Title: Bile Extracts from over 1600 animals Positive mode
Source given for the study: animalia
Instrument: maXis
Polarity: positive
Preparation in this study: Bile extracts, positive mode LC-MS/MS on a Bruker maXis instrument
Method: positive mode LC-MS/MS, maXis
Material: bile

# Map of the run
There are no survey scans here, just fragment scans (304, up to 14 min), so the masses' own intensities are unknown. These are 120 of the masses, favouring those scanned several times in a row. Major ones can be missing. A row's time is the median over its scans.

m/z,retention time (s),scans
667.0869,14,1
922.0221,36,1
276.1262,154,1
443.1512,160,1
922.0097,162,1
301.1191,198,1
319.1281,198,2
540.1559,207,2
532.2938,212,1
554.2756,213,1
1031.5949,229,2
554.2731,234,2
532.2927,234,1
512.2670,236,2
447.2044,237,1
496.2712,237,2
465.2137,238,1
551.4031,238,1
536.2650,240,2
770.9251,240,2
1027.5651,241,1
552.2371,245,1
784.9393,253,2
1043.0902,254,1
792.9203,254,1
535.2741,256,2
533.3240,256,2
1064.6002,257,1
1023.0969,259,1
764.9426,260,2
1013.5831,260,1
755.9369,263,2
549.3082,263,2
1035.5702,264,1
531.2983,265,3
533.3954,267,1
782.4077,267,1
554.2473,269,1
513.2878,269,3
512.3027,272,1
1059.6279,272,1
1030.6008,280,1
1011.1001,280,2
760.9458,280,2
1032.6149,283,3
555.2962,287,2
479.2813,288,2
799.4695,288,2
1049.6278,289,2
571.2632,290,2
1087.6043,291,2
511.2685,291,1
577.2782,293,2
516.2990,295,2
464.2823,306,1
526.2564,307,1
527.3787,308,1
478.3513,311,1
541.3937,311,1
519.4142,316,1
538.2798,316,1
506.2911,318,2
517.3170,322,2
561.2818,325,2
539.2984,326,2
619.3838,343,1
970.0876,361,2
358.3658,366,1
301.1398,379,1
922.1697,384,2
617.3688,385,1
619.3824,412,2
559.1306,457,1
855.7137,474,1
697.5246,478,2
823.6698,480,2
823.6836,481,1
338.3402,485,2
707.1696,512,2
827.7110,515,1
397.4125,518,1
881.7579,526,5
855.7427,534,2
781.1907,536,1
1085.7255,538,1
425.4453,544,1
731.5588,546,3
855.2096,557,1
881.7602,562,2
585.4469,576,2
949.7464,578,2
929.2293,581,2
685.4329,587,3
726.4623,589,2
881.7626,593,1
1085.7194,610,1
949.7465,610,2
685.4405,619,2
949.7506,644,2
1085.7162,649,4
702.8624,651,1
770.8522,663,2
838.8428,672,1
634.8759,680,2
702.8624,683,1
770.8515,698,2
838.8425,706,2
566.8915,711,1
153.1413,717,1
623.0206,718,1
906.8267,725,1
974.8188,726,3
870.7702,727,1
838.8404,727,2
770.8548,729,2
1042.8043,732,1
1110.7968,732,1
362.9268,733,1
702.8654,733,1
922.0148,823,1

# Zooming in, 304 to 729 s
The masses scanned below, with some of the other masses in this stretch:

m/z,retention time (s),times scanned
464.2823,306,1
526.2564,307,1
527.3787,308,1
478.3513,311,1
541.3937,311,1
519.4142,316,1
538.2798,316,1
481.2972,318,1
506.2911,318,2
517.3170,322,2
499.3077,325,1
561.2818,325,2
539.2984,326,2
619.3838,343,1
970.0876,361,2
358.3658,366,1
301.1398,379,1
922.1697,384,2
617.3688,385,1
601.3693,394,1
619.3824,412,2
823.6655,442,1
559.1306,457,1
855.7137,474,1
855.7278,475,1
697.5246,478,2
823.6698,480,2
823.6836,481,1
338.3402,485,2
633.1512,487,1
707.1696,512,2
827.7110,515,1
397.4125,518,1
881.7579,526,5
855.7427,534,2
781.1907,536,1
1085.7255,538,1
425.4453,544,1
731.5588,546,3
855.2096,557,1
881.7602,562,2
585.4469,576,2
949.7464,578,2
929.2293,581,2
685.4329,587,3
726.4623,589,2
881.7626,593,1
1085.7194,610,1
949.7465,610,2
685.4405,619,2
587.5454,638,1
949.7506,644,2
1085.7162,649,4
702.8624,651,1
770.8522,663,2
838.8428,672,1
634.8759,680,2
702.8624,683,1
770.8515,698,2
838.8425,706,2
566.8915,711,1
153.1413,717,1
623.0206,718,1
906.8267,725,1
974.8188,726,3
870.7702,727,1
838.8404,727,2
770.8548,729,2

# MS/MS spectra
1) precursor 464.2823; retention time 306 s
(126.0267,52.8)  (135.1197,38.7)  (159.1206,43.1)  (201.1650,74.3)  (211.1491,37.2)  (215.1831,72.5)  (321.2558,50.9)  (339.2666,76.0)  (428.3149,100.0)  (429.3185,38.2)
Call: Ion formula C26H42NO4S+; adduct and structure open. Estimated probability 0.92. Likely class: Steroids and steroid derivatives.
Peak assignments:
m/z 159.1206 C9H19S+
m/z 211.1491 C16H19+
m/z 215.1831 C13H27S+
m/z 321.2558 C24H33+
m/z 339.2666 C24H35O+

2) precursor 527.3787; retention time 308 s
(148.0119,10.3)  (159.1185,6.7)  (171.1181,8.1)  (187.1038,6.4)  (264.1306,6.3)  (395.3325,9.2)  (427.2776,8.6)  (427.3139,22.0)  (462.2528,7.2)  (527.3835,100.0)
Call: Ion C30H52N2NaO4+, likely [M+Na]+ of C30H52N2O4; structure open. Estimated probability 0.78. Likely class: Steroids and steroid derivatives. This ion alone may not settle the call.
Peak assignments:
m/z 171.1181 C13H15+
m/z 187.1038 C6H16N2NaO3+
m/z 395.3325 C28H43O+
m/z 427.2776 C25H40NaO4+
m/z 427.3139 C26H44NaO3+
m/z 527.3835 C30H52N2NaO4+ precursor

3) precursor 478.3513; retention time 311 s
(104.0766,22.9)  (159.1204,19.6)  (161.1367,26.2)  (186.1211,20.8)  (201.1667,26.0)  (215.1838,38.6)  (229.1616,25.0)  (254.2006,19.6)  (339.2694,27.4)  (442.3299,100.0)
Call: Ion C28H48NO5+, likely [M+H]+ of C28H47NO5; structure open. Much of the strong signal is not assigned to this ion.

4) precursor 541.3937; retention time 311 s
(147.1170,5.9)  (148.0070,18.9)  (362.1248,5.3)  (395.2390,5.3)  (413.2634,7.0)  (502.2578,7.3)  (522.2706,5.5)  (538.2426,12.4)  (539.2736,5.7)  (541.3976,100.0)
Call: Best ion formula, uncertain: C26H58N2O7P+. This ion alone may not settle the call.

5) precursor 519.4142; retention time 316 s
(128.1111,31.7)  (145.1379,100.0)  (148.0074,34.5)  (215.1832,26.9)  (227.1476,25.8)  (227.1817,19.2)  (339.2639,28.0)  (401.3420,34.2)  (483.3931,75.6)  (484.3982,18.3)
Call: Best ion formula, uncertain: C31H55N2O4+. Much of the strong signal is not assigned to this ion.

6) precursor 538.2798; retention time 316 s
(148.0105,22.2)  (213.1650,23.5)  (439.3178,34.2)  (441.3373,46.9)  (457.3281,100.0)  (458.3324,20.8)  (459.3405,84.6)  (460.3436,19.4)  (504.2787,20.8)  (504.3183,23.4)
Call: Ion formula C26H45NNaO7S+; adduct and structure open. This scan alone may not settle the call. Much of the strong signal is not assigned to this ion.

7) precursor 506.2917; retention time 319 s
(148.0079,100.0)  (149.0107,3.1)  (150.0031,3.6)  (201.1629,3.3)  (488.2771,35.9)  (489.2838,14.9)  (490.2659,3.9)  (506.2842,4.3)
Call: Ion formula C26H45NNaO5S+; adduct and structure open. Much of the strong signal is not assigned to this ion.

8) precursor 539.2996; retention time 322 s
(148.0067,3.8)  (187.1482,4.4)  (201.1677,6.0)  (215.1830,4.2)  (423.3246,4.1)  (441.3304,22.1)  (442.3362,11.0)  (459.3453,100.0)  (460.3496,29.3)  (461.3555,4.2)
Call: Ion C27H48NaO7S+, likely [M+Na]+ of C27H48O7S; structure open. Estimated probability 0.83. Likely class: Steroids and steroid derivatives.
Peak assignments:
m/z 187.1482 C14H19+
m/z 201.1677 C12H25S+
m/z 215.1830 C13H27S+
m/z 441.3304 C27H46NaO3+ loss of H2O4S
m/z 459.3453 C27H48NaO4+ loss of SO3

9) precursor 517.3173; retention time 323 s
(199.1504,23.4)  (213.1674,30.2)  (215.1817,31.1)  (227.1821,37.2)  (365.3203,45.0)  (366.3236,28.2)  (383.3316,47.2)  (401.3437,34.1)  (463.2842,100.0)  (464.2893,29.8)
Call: Appears at about the same time as scan 8, and the two masses fit one molecule, C27H48O7S, as [M+Na]+ there and [M+H]+ here. So this ion is probably C27H49O7S+.
Peak assignments:
m/z 199.1504 C12H23S+
m/z 213.1674 C13H25S+
m/z 215.1817 C13H27S+
m/z 227.1821 C14H27S+
m/z 365.3203 C24H45S+
m/z 383.3316 C24H47OS+
m/z 401.3437 C24H49O2S+
m/z 463.2842 C27H43O4S+ loss of 3 H2O
Chance of each structure for C27H48O7S [M+H]+:
CC(CCCC(C)C1CCC2C3C(O)CC4CC(O)CCC4(C)C3CC(O)C12C)COS(=O)(=O)O (in silico) 0.05
CC(C)C(CCC(C)C1CCC2C3C(O)CC4CC(O)CCC4(C)C3CC(O)C12C)OS(=O)(=O)O (in silico) 0.05
other 0.90

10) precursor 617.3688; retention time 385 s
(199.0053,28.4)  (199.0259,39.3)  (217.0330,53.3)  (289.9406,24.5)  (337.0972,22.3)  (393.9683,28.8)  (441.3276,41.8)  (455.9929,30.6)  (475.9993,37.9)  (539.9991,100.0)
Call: Best ion formula, uncertain: C33H54NaO9+. This scan alone may not settle the call. Much of the strong signal is not assigned to this ion.

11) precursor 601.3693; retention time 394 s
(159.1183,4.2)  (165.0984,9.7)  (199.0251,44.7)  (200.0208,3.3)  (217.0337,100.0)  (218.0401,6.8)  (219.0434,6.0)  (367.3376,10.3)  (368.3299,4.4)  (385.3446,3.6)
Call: Ion C33H54NaO8+, likely [M+Na]+ of C33H54O8; structure open. Estimated probability 0.90. Likely class: Steroids and steroid derivatives.
Peak assignments:
m/z 199.0251 C8H7O6+
m/z 217.0337 C8H9O7+
m/z 367.3376 C27H43+

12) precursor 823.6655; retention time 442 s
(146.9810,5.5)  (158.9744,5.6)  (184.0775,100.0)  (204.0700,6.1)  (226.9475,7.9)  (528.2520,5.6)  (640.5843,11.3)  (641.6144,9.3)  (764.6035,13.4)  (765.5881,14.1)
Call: Best ion formula, uncertain: C46H93N2NaO6P+. This scan alone may not settle the call. Estimated probability 0.88.
Peak assignments:
m/z 765.5881 C42H83N2NaO6P+ loss of C4H10

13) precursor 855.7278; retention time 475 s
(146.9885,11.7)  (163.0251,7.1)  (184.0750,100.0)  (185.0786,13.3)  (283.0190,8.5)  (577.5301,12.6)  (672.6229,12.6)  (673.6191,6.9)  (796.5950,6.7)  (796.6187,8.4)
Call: Level 3: SM 45:2;O2 | C50H99N2O6P | [M+H]+.
Peak assignments:
m/z 163.0251 C4H8N2O3P+
m/z 184.0750 C12H10NO+
m/z 672.6229 C44H82NO3+

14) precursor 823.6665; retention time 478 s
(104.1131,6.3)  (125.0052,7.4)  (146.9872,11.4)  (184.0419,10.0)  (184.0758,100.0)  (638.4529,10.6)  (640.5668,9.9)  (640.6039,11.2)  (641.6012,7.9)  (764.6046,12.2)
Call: Probably SM 43:4;O2, C48H91N2O6P, as [M+H]+. Estimated probability 0.73.
Peak assignments:
m/z 184.0758 C12H10NO+
m/z 638.4529 C36H65NO6P+
m/z 640.5668 C42H74NO3+
m/z 640.6039 C43H78NO2+

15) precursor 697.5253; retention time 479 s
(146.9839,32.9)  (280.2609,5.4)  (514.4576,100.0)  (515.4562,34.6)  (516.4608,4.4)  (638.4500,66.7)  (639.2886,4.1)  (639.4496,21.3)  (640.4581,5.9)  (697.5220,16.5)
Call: Ion C37H75N2NaO6P+, likely [M+Na]+ of C37H75N2O6P; structure open. Estimated probability 0.97. Likely class: Sphingolipids.
Peak assignments:
m/z 146.9839 C4H4O4P+
m/z 638.4500 C34H66NNaO6P+ loss of C3H9N
m/z 639.4496 C33H65N2NaO6P+ loss of C4H10
m/z 697.5220 C37H75N2NaO6P+ precursor

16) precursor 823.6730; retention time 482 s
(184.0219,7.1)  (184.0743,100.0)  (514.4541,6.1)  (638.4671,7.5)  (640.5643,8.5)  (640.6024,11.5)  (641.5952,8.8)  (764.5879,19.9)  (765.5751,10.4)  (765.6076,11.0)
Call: Ion C48H92N2O6P+, likely [M+H]+ of C48H91N2O6P; structure open. Estimated probability 0.90. Likely class: Sphingolipids. This scan alone may not settle the call.
Peak assignments:
m/z 640.5643 C42H74NO3+
m/z 640.6024 C43H78NO2+
m/z 764.5879 C45H83NO6P+ loss of C3H9N
m/z 765.6076 C46H86O6P+ loss of C2H6N2

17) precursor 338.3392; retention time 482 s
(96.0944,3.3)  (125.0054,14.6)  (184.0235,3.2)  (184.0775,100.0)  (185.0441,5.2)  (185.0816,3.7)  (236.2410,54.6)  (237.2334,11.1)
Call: Best ion formula, uncertain: C22H44NO+. This scan alone may not settle the call.

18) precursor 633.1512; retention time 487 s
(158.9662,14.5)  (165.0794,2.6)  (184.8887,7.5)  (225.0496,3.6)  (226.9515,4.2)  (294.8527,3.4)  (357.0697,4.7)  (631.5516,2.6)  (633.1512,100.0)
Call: Reads as siloxane background ion. This scan alone may not settle the call. Estimated probability 0.93.

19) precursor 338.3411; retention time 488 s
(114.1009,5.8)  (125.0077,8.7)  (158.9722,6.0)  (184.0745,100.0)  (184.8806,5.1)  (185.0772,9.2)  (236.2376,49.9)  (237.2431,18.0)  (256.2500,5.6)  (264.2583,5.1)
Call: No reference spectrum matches. Formula candidates: C22H44NO+ 0.76. If right, neutral C22H43NO, [M+H]+.

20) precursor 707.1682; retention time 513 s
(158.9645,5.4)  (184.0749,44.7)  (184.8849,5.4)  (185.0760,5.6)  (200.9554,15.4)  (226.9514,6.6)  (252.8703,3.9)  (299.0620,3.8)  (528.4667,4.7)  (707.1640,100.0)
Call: Reads as siloxane background ion. This scan alone may not settle the call. Estimated probability 0.93.

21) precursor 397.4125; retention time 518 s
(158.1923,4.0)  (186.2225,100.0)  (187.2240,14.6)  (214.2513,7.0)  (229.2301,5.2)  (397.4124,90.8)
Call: Tentatively 1,3-didodecylurea, CCCCCCCCCCCCNC(=O)NCCCCCCCCCCCC or a related isomer (C25H52N2O, [M+H]+). Estimated probability 0.67. Likely class: Organic carbonic acids and derivatives.
Peak assignments:
m/z 186.2225 C12H28N+
m/z 214.2513 C14H32N+
m/z 397.4124 C25H53N2O+ precursor

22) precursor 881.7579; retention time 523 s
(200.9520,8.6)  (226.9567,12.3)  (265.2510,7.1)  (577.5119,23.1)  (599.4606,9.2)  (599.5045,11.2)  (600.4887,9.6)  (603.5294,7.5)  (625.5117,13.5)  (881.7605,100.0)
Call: Best ion formula, uncertain: C57H101O6+.

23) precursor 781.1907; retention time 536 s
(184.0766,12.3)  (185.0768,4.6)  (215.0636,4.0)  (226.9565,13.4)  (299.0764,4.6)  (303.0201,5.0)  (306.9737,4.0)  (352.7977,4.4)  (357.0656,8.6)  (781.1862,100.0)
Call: Reads as siloxane background ion. This scan alone may not settle the call. Estimated probability 0.93.

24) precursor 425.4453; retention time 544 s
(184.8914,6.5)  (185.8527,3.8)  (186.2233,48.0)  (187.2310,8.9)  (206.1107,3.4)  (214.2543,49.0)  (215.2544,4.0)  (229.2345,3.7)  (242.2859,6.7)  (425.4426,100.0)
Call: Ion formula C27H57N2O+; adduct and structure open. This scan alone may not settle the call.

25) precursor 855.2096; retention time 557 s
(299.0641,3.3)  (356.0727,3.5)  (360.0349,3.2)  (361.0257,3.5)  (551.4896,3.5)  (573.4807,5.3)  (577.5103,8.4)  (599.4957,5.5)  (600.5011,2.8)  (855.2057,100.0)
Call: Best ion formula, uncertain: C42H40NaO18+. This scan alone may not settle the call.

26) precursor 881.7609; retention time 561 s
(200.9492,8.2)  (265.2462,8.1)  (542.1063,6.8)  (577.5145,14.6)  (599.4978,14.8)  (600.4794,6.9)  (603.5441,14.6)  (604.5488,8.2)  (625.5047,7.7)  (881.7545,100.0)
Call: Best ion formula, uncertain: C55H102NaO6+.
Peak assignments:
m/z 603.5441 C41H72NaO+
m/z 881.7545 C55H102NaO6+ precursor

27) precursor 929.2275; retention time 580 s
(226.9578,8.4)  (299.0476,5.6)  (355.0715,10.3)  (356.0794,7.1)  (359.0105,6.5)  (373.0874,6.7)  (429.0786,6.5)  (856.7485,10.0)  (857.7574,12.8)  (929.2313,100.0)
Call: Reads as siloxane background ion. This scan alone may not settle the call. Estimated probability 0.93.

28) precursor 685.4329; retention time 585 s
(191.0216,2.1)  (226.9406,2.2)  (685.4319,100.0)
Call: Ion formula C42H63NaO4P+; adduct and structure open. This ion alone may not settle the call.

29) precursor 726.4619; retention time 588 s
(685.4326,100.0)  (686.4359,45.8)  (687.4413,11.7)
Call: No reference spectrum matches. Formula candidates: C35H68NO14+ 0.12.

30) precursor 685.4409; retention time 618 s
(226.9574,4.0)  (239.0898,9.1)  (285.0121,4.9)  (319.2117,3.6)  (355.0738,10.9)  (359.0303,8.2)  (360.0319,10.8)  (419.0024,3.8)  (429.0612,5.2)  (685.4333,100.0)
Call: Reads as siloxane background ion. This scan alone may not settle the call. Estimated probability 0.93.

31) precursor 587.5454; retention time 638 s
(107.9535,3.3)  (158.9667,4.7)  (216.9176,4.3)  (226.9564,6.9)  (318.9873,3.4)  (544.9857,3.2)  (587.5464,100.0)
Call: Reads as inorganic or metal-containing ion. This scan alone may not settle the call. Estimated probability 0.78.

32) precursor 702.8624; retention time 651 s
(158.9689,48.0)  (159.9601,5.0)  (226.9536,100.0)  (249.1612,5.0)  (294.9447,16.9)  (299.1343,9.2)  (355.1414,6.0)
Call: Reads as salt cluster ion. Estimated probability 0.64.

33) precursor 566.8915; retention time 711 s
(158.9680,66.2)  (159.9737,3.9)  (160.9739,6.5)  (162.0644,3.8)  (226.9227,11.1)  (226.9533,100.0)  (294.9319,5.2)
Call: Reads as salt cluster ion. Estimated probability 0.86.

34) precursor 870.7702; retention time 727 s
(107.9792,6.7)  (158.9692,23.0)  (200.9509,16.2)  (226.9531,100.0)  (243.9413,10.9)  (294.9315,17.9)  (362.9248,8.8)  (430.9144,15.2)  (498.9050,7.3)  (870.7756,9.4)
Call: Likely salt cluster ion: C9H16O25P2Na9K2+. Estimated probability 0.59.

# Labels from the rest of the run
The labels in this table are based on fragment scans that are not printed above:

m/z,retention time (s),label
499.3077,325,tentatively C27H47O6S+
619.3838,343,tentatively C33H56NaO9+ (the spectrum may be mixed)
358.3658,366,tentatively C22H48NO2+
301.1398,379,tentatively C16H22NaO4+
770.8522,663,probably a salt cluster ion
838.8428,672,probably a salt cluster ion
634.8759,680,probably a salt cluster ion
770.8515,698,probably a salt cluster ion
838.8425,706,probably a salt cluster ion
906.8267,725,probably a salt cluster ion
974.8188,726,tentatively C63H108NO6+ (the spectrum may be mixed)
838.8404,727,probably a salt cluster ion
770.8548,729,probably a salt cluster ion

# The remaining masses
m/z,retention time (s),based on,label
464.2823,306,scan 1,C26H42NO4S+
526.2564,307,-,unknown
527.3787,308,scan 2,probably C30H52N2O4 [M+Na]+
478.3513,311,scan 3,probably C28H47NO5 [M+H]+ (the spectrum may be mixed)
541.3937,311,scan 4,tentatively C26H58N2O7P+
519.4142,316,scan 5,tentatively C31H55N2O4+ (the spectrum may be mixed)
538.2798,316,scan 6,probably C26H45NNaO7S+ (the spectrum may be mixed)
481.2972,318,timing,probably [M+H-2H2O]+ of the molecule that gives 517.3170 (C27H48O7S)
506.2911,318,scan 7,probably C26H45NNaO5S+ (the spectrum may be mixed)
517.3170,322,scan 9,probably C27H48O7S [M+H]+
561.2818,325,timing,probably [M+2Na-H]+ of the molecule that gives 517.3170 (C27H48O7S)
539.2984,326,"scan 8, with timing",probably [M+Na]+ of the molecule that gives 517.3170 (C27H48O7S)
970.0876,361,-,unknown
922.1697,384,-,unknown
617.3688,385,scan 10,tentatively C33H54NaO9+ (the spectrum may be mixed)
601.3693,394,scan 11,probably C33H54O8 [M+Na]+
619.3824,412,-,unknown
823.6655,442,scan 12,tentatively C46H93N2NaO6P+
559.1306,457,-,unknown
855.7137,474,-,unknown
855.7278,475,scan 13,"SM 45:2;O2, C50H99N2O6P [M+H]+"
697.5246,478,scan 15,probably C37H75N2O6P [M+Na]+
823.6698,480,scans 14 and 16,"likely SM 43:4;O2, C48H91N2O6P [M+H]+"
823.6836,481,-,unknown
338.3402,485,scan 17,tentatively C22H44NO+
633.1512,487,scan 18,probably a siloxane background ion
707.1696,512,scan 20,probably a siloxane background ion
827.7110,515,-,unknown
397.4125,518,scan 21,"tentatively 1,3-didodecylurea or an isomer, C25H52N2O [M+H]+, usually a lab contaminant"
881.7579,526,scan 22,tentatively C57H101O6+
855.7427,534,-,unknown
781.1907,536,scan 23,probably a siloxane background ion
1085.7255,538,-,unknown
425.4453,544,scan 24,probably C27H57N2O+
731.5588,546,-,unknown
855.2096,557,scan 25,tentatively C42H40NaO18+
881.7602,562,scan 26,tentatively C55H102NaO6+
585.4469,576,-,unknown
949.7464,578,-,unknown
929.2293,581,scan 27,probably a siloxane background ion
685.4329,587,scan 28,probably C42H63NaO4P+
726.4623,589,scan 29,unknown
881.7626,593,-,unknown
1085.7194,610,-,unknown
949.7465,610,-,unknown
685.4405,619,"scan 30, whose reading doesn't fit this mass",unknown
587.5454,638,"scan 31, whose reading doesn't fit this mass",unknown
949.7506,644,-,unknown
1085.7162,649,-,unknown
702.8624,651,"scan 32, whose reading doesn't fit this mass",unknown
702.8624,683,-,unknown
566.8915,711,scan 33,probably a salt cluster ion
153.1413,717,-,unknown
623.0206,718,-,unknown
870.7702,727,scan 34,probably a salt cluster ion

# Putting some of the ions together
- At 322 s, 4 masses probably come from one molecule, C27H48O7S: 517.3170 [M+H]+, 539.2984 [M+Na]+, 481.2972 [M+H-2H2O]+ and 561.2818 [M+2Na-H]+.